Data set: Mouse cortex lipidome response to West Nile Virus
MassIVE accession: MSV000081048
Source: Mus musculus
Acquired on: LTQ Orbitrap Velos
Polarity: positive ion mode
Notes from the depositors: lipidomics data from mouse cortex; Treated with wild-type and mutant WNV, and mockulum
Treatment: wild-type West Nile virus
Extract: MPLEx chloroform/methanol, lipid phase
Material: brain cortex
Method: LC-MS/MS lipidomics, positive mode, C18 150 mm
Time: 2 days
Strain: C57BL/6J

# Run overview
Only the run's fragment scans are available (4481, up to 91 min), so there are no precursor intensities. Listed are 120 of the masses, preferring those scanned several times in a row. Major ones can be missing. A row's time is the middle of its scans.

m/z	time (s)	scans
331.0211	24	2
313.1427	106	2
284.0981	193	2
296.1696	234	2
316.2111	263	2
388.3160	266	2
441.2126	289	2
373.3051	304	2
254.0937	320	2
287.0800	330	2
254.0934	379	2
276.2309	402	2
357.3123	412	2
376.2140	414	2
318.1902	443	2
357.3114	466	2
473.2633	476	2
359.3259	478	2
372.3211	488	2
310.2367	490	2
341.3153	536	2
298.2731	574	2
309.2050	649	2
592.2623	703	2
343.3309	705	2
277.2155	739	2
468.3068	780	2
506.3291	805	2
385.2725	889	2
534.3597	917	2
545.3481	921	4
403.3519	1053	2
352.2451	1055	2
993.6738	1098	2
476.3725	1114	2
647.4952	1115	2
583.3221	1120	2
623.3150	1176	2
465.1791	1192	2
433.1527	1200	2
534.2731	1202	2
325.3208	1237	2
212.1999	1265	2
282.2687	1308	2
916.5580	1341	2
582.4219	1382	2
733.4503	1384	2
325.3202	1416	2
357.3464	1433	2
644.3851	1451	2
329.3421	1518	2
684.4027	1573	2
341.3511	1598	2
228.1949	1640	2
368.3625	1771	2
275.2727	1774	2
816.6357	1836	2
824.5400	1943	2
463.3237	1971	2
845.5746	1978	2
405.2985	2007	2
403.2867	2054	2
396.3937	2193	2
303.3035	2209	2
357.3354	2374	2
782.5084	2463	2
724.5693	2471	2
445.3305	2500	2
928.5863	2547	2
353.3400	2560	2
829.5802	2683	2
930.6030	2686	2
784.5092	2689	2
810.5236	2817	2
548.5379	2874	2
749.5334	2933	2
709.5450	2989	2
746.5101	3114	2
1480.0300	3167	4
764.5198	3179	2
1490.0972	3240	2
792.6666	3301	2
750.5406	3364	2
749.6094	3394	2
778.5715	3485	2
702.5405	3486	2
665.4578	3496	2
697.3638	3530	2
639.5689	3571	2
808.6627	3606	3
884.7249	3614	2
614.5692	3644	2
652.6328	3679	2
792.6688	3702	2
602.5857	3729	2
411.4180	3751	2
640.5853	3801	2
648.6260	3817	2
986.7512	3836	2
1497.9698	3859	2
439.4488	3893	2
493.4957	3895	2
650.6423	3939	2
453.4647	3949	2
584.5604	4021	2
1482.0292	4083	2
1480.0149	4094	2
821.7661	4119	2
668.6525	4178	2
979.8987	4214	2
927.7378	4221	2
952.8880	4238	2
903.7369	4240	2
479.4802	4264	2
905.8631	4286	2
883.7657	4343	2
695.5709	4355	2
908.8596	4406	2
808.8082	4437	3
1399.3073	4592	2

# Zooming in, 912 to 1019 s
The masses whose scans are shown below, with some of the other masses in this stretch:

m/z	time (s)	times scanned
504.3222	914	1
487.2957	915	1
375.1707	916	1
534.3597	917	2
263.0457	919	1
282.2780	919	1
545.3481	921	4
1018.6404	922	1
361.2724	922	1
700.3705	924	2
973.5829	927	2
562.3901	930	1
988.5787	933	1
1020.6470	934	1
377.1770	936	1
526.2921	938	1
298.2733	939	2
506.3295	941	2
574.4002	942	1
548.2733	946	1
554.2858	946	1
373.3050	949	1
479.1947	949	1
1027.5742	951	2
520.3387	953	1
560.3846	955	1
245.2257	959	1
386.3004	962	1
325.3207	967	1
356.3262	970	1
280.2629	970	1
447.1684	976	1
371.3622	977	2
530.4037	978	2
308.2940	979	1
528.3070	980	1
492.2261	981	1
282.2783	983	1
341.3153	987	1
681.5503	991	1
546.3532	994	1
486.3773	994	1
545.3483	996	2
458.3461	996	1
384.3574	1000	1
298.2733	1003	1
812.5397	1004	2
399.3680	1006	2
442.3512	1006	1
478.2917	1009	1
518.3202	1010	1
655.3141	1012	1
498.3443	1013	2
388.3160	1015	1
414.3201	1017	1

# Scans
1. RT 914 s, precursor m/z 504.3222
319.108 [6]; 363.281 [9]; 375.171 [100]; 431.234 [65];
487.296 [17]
Best ion formula, uncertain: C29H47NO4P+.
Chance of each structure for C29H43O4P [M+NH4]+: CC(C)(C)c1cc2c(c(C(C)(C)C)c1)OP(=O)(O)Oc1c(cc(C(C)(C)C)cc1C(C)(C)C)C2: 0.47 | not listed: 0.53
Peak assignments: 319.108 C17H20O4P+ (C12H27N lost) | 375.171 C21H28O4P+ (C8H19N lost) | 431.234 C25H36O4P+ (C4H11N lost) | 487.296 C29H44O4P+ (NH3 lost)

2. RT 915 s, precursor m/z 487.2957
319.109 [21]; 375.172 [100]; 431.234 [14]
Tentatively CC(C)(C)c1cc2c(c(C(C)(C)C)c1)OP(=O)(O)Oc1c(cc(C(C)(C)C)cc1C(C)(C)C)C2 (C29H43O4P, [M+H]+). Class: Organic phosphoric acids and derivatives.
Chance of each structure for C29H43O4P [M+H]+: CC(C)(C)c1cc2c(c(C(C)(C)C)c1)OP(=O)(O)Oc1c(cc(C(C)(C)C)cc1C(C)(C)C)C2: 0.54 | CC(C)(C)c1ccc2c(C(C)(C)C)c1Cc1c(C(C)(C)C)ccc(c1C(C)(C)C)OP(=O)(O)O2: 0.04 | COP1(=O)Oc2c(cc(C(C)(C)C)cc2C(C)(C)C)-c2cc(C(C)(C)C)cc(C(C)(C)C)c2O1: 0.04 | CC(C)(C)c1cc2c(c(C(C)(C)C)c1)Cc1c(cc(C(C)(C)C)cc1C(C)(C)C)OP(=O)(O)O2: 0.04 | not listed: 0.34
Peak assignments: 319.109 C17H20O4P+ (C12H24 lost) | 375.172 C21H28O4P+ (C8H16 lost) | 431.234 C25H36O4P+ (C4H8 lost)

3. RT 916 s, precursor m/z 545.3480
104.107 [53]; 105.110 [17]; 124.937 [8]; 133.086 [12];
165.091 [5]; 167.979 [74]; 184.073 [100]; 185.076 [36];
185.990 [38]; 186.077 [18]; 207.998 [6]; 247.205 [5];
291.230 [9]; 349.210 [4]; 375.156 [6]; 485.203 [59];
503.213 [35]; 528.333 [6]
By mass alone: 165.091 C10H13O2+, 133.086 C6H13O3+, 104.107 C5H14NO+. Possible markers: 104.107 (choline).

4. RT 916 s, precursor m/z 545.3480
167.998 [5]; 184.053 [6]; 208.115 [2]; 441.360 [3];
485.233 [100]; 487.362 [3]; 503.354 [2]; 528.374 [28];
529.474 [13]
Best ion formula, uncertain: C31H50N2O4P+. This ion alone may not settle the call. Some main peaks are unassigned, so the spectrum may be mixed.

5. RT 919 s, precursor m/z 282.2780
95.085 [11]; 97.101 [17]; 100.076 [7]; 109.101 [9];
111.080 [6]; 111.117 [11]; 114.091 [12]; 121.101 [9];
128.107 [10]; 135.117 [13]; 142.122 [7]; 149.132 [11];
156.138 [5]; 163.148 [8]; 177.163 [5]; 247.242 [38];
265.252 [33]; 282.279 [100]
A weak lead: FA 18:1 amide, C18H35NO, [M+H]+.
Peak assignments: 95.085 C7H11+ (C11H25NO lost) | 97.101 C7H13+ (C11H23NO lost) | 100.076 C5H10NO+ (C13H26 lost) | 109.101 C8H13+ (C10H23NO lost) | 111.080 C7H11O+ (C11H25N lost) | 111.117 C8H15+ (C10H21NO lost) | 114.091 C6H12NO+ (C12H24 lost) | 121.101 C9H13+ | 128.107 C7H14NO+ (C11H22 lost) | 135.117 C10H15+ | 142.122 C8H16NO+ (C10H20 lost) | 149.132 C11H17+ | 156.138 C9H18NO+ (C9H18 lost) | 247.242 C18H31+ (H2O + NH3 lost) | 265.252 C18H33O+ (NH3 lost) | 282.279 C18H36NO+ precursor

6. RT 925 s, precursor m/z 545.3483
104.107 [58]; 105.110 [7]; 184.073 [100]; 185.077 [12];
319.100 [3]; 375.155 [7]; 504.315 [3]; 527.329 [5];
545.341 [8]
Best ion formula, uncertain: C31H50N2O4P+. This ion alone may not settle the call.
Peak assignments: 104.107 C5H14NO+ | 184.073 C5H15NO4P+

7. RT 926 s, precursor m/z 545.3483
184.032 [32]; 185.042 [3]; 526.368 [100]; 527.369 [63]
Best ion formula, uncertain: C31H50N2O4P+. This ion alone may not settle the call. Some main peaks are unassigned, so the spectrum may be mixed.

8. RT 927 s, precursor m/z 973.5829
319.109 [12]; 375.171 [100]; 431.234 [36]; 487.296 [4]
Best ion formula, uncertain: C58H87O8P2+.
Peak assignments: 319.109 C17H20O4P+ | 375.171 C21H28O4P+ | 431.234 C25H36O4P+

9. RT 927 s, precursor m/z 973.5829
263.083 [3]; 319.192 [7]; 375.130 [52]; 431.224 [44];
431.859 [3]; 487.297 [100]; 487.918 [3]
Ion C58H87O8P2+, likely [2M+H]+ of C29H43O4P; structure open. This ion alone may not settle the call.

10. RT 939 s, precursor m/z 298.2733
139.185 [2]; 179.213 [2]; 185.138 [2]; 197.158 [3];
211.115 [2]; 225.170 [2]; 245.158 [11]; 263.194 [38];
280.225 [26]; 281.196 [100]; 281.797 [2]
Best ion formula, uncertain: C18H36NO2+. This scan alone may not settle the call. Some main peaks are unassigned, so the spectrum may be mixed.

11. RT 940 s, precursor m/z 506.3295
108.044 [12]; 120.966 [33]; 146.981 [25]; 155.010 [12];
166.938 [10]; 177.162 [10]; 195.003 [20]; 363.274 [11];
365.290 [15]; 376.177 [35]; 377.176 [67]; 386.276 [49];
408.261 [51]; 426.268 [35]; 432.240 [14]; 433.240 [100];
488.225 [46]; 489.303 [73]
Precursor loses NH3 to 489.303. By mass alone: 108.044 C6H6NO+.

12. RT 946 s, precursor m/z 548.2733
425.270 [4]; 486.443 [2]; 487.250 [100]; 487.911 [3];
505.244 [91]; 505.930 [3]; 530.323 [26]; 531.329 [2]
The ion is C27H44NNaO7P+. This scan alone may not settle the call. Some main peaks are unassigned, so the spectrum may be mixed.

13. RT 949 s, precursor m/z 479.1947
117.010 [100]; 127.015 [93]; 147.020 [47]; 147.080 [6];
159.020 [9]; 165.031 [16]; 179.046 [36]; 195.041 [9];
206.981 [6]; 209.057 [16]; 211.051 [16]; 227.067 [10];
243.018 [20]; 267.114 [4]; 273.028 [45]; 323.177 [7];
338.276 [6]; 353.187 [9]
Ion C21H37O8P2+, likely [M+H]+ of C21H36O8P2; structure open.
Chance of each structure for C21H36O8P2 [M+H]+: COP(=O)(OC)OCC1(CO)COP(Oc2ccc(C(C)(C)C)cc2C(C)(C)C)OC1 (in silico): 0.13 | not listed: 0.87
Peak assignments: 127.015 C2H8O4P+ | 147.020 C5H8O3P+ | 147.080 C10H11O+ | 159.020 C6H8O3P+ | 165.031 C5H10O4P+ | 179.046 C6H12O4P+ | 195.041 C6H12O5P+ | 206.981 C2H9O7P2+ | 209.057 C7H14O5P+ | 211.051 C10H12O3P+ | 243.018 C6H13O6P2+ | 273.028 C7H15O7P2+ | 323.177 C18H28O3P+ (C3H9O5P lost) | 353.187 C19H30O4P+ (C2H7O4P lost)

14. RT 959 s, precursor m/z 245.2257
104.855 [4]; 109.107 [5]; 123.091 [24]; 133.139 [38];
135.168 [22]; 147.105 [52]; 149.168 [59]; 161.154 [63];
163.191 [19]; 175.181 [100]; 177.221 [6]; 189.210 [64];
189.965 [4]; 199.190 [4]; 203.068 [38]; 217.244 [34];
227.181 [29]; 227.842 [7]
The ion is C18H29+. This scan alone may not settle the call. Some main peaks are unassigned, so the spectrum may be mixed.

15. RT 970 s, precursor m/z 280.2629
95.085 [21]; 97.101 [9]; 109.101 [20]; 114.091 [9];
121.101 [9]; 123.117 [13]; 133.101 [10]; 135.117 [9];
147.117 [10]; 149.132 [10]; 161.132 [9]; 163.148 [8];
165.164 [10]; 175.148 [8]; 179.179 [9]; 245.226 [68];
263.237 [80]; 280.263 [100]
A weak lead: FA 18:2 amide, C18H33NO, [M+H]+.
Peak assignments: 95.085 C7H11+ (C11H23NO lost) | 97.101 C7H13+ (C11H21NO lost) | 109.101 C8H13+ (C10H21NO lost) | 114.091 C6H12NO+ (C12H22 lost) | 121.101 C9H13+ (C9H21NO lost) | 123.117 C9H15+ (C9H19NO lost) | 133.101 C10H13+ | 135.117 C10H15+ (C8H19NO lost) | 147.117 C11H15+ | 149.132 C11H17+ (C7H17NO lost) | 163.148 C12H19+ (C6H15NO lost) | 165.164 C12H21+ (C6H13NO lost) | 179.179 C13H23+ (C5H11NO lost) | 245.226 C18H29+ (H2O + NH3 lost) | 263.237 C18H31O+ (NH3 lost) | 280.263 C18H34NO+ precursor

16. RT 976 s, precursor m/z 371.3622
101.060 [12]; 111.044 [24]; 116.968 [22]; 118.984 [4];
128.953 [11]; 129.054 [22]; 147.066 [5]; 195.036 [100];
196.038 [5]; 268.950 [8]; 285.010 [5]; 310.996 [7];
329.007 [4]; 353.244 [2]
By mass alone: 129.054 C6H9O3+, 111.044 C6H7O2+, 101.060 C5H9O2+.

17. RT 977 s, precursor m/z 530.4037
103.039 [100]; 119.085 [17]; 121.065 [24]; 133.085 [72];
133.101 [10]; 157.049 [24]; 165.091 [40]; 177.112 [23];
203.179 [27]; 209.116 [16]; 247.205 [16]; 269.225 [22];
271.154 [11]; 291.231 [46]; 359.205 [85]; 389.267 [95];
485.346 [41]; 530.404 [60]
Ion C29H56NO7+, likely [M+NH4]+ of C29H52O7; structure open.
Chance of each structure for C29H52O7 [M+NH4]+: CCCCCCCCCc1ccc(OCCOCCOCCOCCOCCOCCOCC)cc1: 0.07 | CCCCCCCCCCCc1ccc(OCCOCCOCCOCCOCCOCCO)cc1 (in silico): 0.03 | CC(C)OCCOCCOCCOCCOCCOCCOc1ccc(C(C)(C)CC(C)(C)C)cc1 (in silico): 0.03 | not listed: 0.87
Peak assignments: 103.039 C4H7O3+ | 119.085 C9H11+ | 121.065 C8H9O+ | 133.101 C10H13+ | 157.049 C7H9O4+ | 165.091 C10H13O2+ | 203.179 C15H23+ | 209.116 C12H17O3+ | 247.205 C17H27O+ | 269.225 C20H29+ | 271.154 C14H23O5+ | 291.231 C19H31O2+ | 359.205 C18H31O7+ (C11H25N lost) | 485.346 C27H49O7+ (C2H7N lost) | 530.404 C29H56NO7+ precursor

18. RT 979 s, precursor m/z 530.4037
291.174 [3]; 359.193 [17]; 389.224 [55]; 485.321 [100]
Best ion formula, uncertain: C29H56NO7+. This scan alone may not settle the call. Some main peaks are unassigned, so the spectrum may be mixed.

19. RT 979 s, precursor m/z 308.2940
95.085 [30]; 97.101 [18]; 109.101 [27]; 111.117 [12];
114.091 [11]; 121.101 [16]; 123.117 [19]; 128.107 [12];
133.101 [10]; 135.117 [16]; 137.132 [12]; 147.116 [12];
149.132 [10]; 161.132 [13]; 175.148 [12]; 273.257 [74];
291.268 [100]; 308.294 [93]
Probably FA 20:2 amide, C20H37NO, as [M+H]+.
Peak assignments: 95.085 C7H11+ | 97.101 C7H13+ | 109.101 C8H13+ (C12H25NO lost) | 111.117 C8H15+ (C12H23NO lost) | 114.091 C6H12NO+ (C14H26 lost) | 121.101 C9H13+ (C11H25NO lost) | 123.117 C9H15+ (C11H23NO lost) | 128.107 C7H14NO+ (C13H24 lost) | 133.101 C10H13+ | 135.117 C10H15+ (C10H23NO lost) | 137.132 C10H17+ (C10H21NO lost) | 147.116 C11H15+ | 149.132 C11H17+ (C9H21NO lost) | 161.132 C12H17+ | 273.257 C20H33+ (H2O + NH3 lost) | 291.268 C20H35O+ (NH3 lost) | 308.294 C20H38NO+ precursor

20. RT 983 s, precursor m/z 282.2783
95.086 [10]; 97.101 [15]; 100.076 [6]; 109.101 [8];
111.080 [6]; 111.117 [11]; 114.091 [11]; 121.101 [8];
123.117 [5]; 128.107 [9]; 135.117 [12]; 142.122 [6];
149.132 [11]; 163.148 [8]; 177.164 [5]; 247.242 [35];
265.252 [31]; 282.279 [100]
A weak lead: FA 18:1 amide, C18H35NO, [M+H]+.
Peak assignments: 95.086 C7H11+ (C11H25NO lost) | 97.101 C7H13+ (C11H23NO lost) | 100.076 C5H10NO+ (C13H26 lost) | 109.101 C8H13+ (C10H23NO lost) | 111.080 C7H11O+ (C11H25N lost) | 111.117 C8H15+ (C10H21NO lost) | 114.091 C6H12NO+ (C12H24 lost) | 121.101 C9H13+ | 123.117 C9H15+ (C9H21NO lost) | 128.107 C7H14NO+ (C11H22 lost) | 135.117 C10H15+ | 142.122 C8H16NO+ (C10H20 lost) | 149.132 C11H17+ | 247.242 C18H31+ (H2O + NH3 lost) | 265.252 C18H33O+ (NH3 lost) | 282.279 C18H36NO+ precursor

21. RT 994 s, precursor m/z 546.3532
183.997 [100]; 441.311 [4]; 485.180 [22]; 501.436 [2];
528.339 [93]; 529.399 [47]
The ion is C28H53NO7P+. This scan alone may not settle the call. Some main peaks are unassigned, so the spectrum may be mixed.

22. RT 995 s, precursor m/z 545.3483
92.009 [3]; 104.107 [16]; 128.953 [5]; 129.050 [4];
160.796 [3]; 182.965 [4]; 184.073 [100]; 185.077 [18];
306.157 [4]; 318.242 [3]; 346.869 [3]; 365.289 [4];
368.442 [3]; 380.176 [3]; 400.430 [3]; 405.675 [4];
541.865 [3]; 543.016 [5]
Best ion formula, uncertain: C31H50N2O4P+. This ion alone may not settle the call.
Peak assignments: 104.107 C5H14NO+ | 184.073 C5H15NO4P+

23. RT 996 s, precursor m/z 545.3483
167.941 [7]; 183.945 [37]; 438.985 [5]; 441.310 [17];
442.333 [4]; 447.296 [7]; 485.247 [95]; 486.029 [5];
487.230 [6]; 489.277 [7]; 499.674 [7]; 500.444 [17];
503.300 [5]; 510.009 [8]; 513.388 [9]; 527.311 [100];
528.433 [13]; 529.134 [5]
Best ion formula, uncertain: C31H50N2O4P+. This ion alone may not settle the call.

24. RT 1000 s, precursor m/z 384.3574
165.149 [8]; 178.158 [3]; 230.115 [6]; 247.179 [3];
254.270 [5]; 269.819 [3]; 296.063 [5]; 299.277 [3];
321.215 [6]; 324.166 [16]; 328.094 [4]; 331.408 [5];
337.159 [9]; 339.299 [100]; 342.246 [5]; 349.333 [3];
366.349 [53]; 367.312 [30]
Best ion formula, uncertain: C22H46N3O2+.
Peak assignments: 339.299 C20H39N2O2+ (C2H7N lost) | 366.349 C22H44N3O+ (H2O lost)

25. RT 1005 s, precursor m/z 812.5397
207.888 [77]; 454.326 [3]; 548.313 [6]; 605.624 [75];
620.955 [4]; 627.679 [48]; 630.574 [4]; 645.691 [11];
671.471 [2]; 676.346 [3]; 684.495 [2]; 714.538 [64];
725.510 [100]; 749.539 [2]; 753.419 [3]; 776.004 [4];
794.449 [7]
Best ion formula, uncertain: C42H80NNaO10P+. This ion alone may not settle the call. Some main peaks are unassigned, so the spectrum may be mixed.

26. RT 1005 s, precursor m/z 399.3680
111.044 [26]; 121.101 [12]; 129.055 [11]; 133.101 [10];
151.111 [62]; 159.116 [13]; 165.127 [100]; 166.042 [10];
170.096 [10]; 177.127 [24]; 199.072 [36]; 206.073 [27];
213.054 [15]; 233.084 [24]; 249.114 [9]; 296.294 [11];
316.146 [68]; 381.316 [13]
By mass alone: 170.096 C12H12N+, 165.127 C11H17O+, 159.116 C12H15+, 151.111 C10H15O+, 133.101 C10H13+, 129.055 C6H9O3+, 121.101 C9H13+, 111.044 C6H7O2+.

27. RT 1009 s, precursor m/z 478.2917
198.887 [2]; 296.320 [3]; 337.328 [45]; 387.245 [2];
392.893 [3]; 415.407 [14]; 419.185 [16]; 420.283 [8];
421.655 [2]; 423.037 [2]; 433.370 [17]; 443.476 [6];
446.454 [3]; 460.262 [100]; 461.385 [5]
The ion is C23H45NO7P+. This scan alone may not settle the call.

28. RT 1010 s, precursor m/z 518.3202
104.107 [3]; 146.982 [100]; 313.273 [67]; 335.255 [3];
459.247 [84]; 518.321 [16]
A weak lead: LPC 16:0, C24H50NO7P, [M+Na]+.
Peak assignments: 146.982 C2H5NaO4P+ | 313.273 C19H37O3+ | 459.247 C21H41NaO7P+ (C3H9N lost) | 518.321 C24H50NNaO7P+ precursor

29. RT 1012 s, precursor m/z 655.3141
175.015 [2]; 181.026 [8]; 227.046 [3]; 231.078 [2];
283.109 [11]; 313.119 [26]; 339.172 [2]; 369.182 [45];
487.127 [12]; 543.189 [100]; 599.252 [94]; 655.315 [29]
Tentative formulas, best first: C40H44N2NaO5+, score 0.22. Precursor loses C4H8 to 599.252.

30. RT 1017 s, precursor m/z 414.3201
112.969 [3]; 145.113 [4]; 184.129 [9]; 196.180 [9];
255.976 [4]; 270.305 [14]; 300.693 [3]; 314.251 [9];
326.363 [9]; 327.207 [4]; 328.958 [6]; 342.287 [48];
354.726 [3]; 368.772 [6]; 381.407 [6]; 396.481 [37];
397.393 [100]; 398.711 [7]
Best ion formula, uncertain: C23H44NO5+. This scan alone may not settle the call. Some main peaks are unassigned, so the spectrum may be mixed.

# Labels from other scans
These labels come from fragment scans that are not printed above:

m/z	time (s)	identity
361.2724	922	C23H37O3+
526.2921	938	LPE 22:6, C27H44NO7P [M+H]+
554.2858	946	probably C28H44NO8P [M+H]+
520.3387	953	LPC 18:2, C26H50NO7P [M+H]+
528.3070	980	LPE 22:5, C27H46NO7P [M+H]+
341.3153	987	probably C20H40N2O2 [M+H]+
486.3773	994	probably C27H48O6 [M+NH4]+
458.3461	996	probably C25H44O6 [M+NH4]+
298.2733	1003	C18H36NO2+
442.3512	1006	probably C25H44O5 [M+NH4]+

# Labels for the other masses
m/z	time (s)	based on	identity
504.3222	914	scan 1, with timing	probably [M+NH4]+ of the molecule that gives 487.2957 (C29H43O4P), usually a lab contaminant
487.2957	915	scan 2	tentatively CC(C)(C)c1cc2c(c(C(C)(C)C)c1)OP(=O)(O)Oc1c(cc(C(C)(C)C)cc1C(C)(C)C)C2, C29H43O4P [M+H]+, usually a lab contaminant
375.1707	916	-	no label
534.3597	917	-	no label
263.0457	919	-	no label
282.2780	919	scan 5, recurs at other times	tentatively FA 18:1 amide, C18H35NO [M+H]+, usually a lab contaminant (perhaps background, or a peak's tail)
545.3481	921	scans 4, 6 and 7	tentatively C31H50N2O4P+ (the spectrum may be mixed)
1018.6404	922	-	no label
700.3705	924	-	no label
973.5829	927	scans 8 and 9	probably C29H43O4P [2M+H]+
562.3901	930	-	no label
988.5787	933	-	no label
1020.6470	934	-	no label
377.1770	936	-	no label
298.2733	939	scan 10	tentatively C18H36NO2+ (the spectrum may be mixed)
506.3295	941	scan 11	no label
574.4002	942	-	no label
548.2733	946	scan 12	probably C27H44NNaO7P+ (the spectrum may be mixed)
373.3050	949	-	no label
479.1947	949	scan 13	probably C21H36O8P2 [M+H]+
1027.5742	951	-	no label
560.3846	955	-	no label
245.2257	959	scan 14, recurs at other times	probably C18H29+ (the spectrum may be mixed) (perhaps background, or a peak's tail)
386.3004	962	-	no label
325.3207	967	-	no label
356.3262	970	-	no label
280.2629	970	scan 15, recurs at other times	tentatively FA 18:2 amide, C18H33NO [M+H]+ (perhaps background, or a peak's tail)
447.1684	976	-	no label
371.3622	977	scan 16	no label
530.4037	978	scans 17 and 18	probably C29H52O7 [M+NH4]+
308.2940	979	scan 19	likely FA 20:2 amide, C20H37NO [M+H]+
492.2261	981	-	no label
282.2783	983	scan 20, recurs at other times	tentatively FA 18:1 amide, C18H35NO [M+H]+, usually a lab contaminant (perhaps background, or a peak's tail)
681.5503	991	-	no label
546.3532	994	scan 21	probably C28H53NO7P+ (the spectrum may be mixed)
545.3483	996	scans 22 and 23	tentatively C31H50N2O4P+
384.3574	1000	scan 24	tentatively C22H46N3O2+
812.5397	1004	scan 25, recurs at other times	tentatively C42H80NNaO10P+ (the spectrum may be mixed) (perhaps background, or a peak's tail)
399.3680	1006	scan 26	no label
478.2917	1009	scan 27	probably C23H45NO7P+
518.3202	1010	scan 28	tentatively LPC 16:0, C24H50NO7P [M+Na]+
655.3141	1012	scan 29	no label
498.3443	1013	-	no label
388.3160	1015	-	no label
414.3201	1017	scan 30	tentatively C23H44NO5+ (the spectrum may be mixed)

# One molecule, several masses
- At 915 s, 2 masses probably come from one molecule, tentatively CC(C)(C)c1cc2c(c(C(C)(C)C)c1)OP(=O)(O)Oc1c(cc(C(C)(C)C)cc1C(C)(C)C)C2 (C29H43O4P), usually a lab contaminant: 487.2957 [M+H]+ and 504.3222 [M+NH4]+.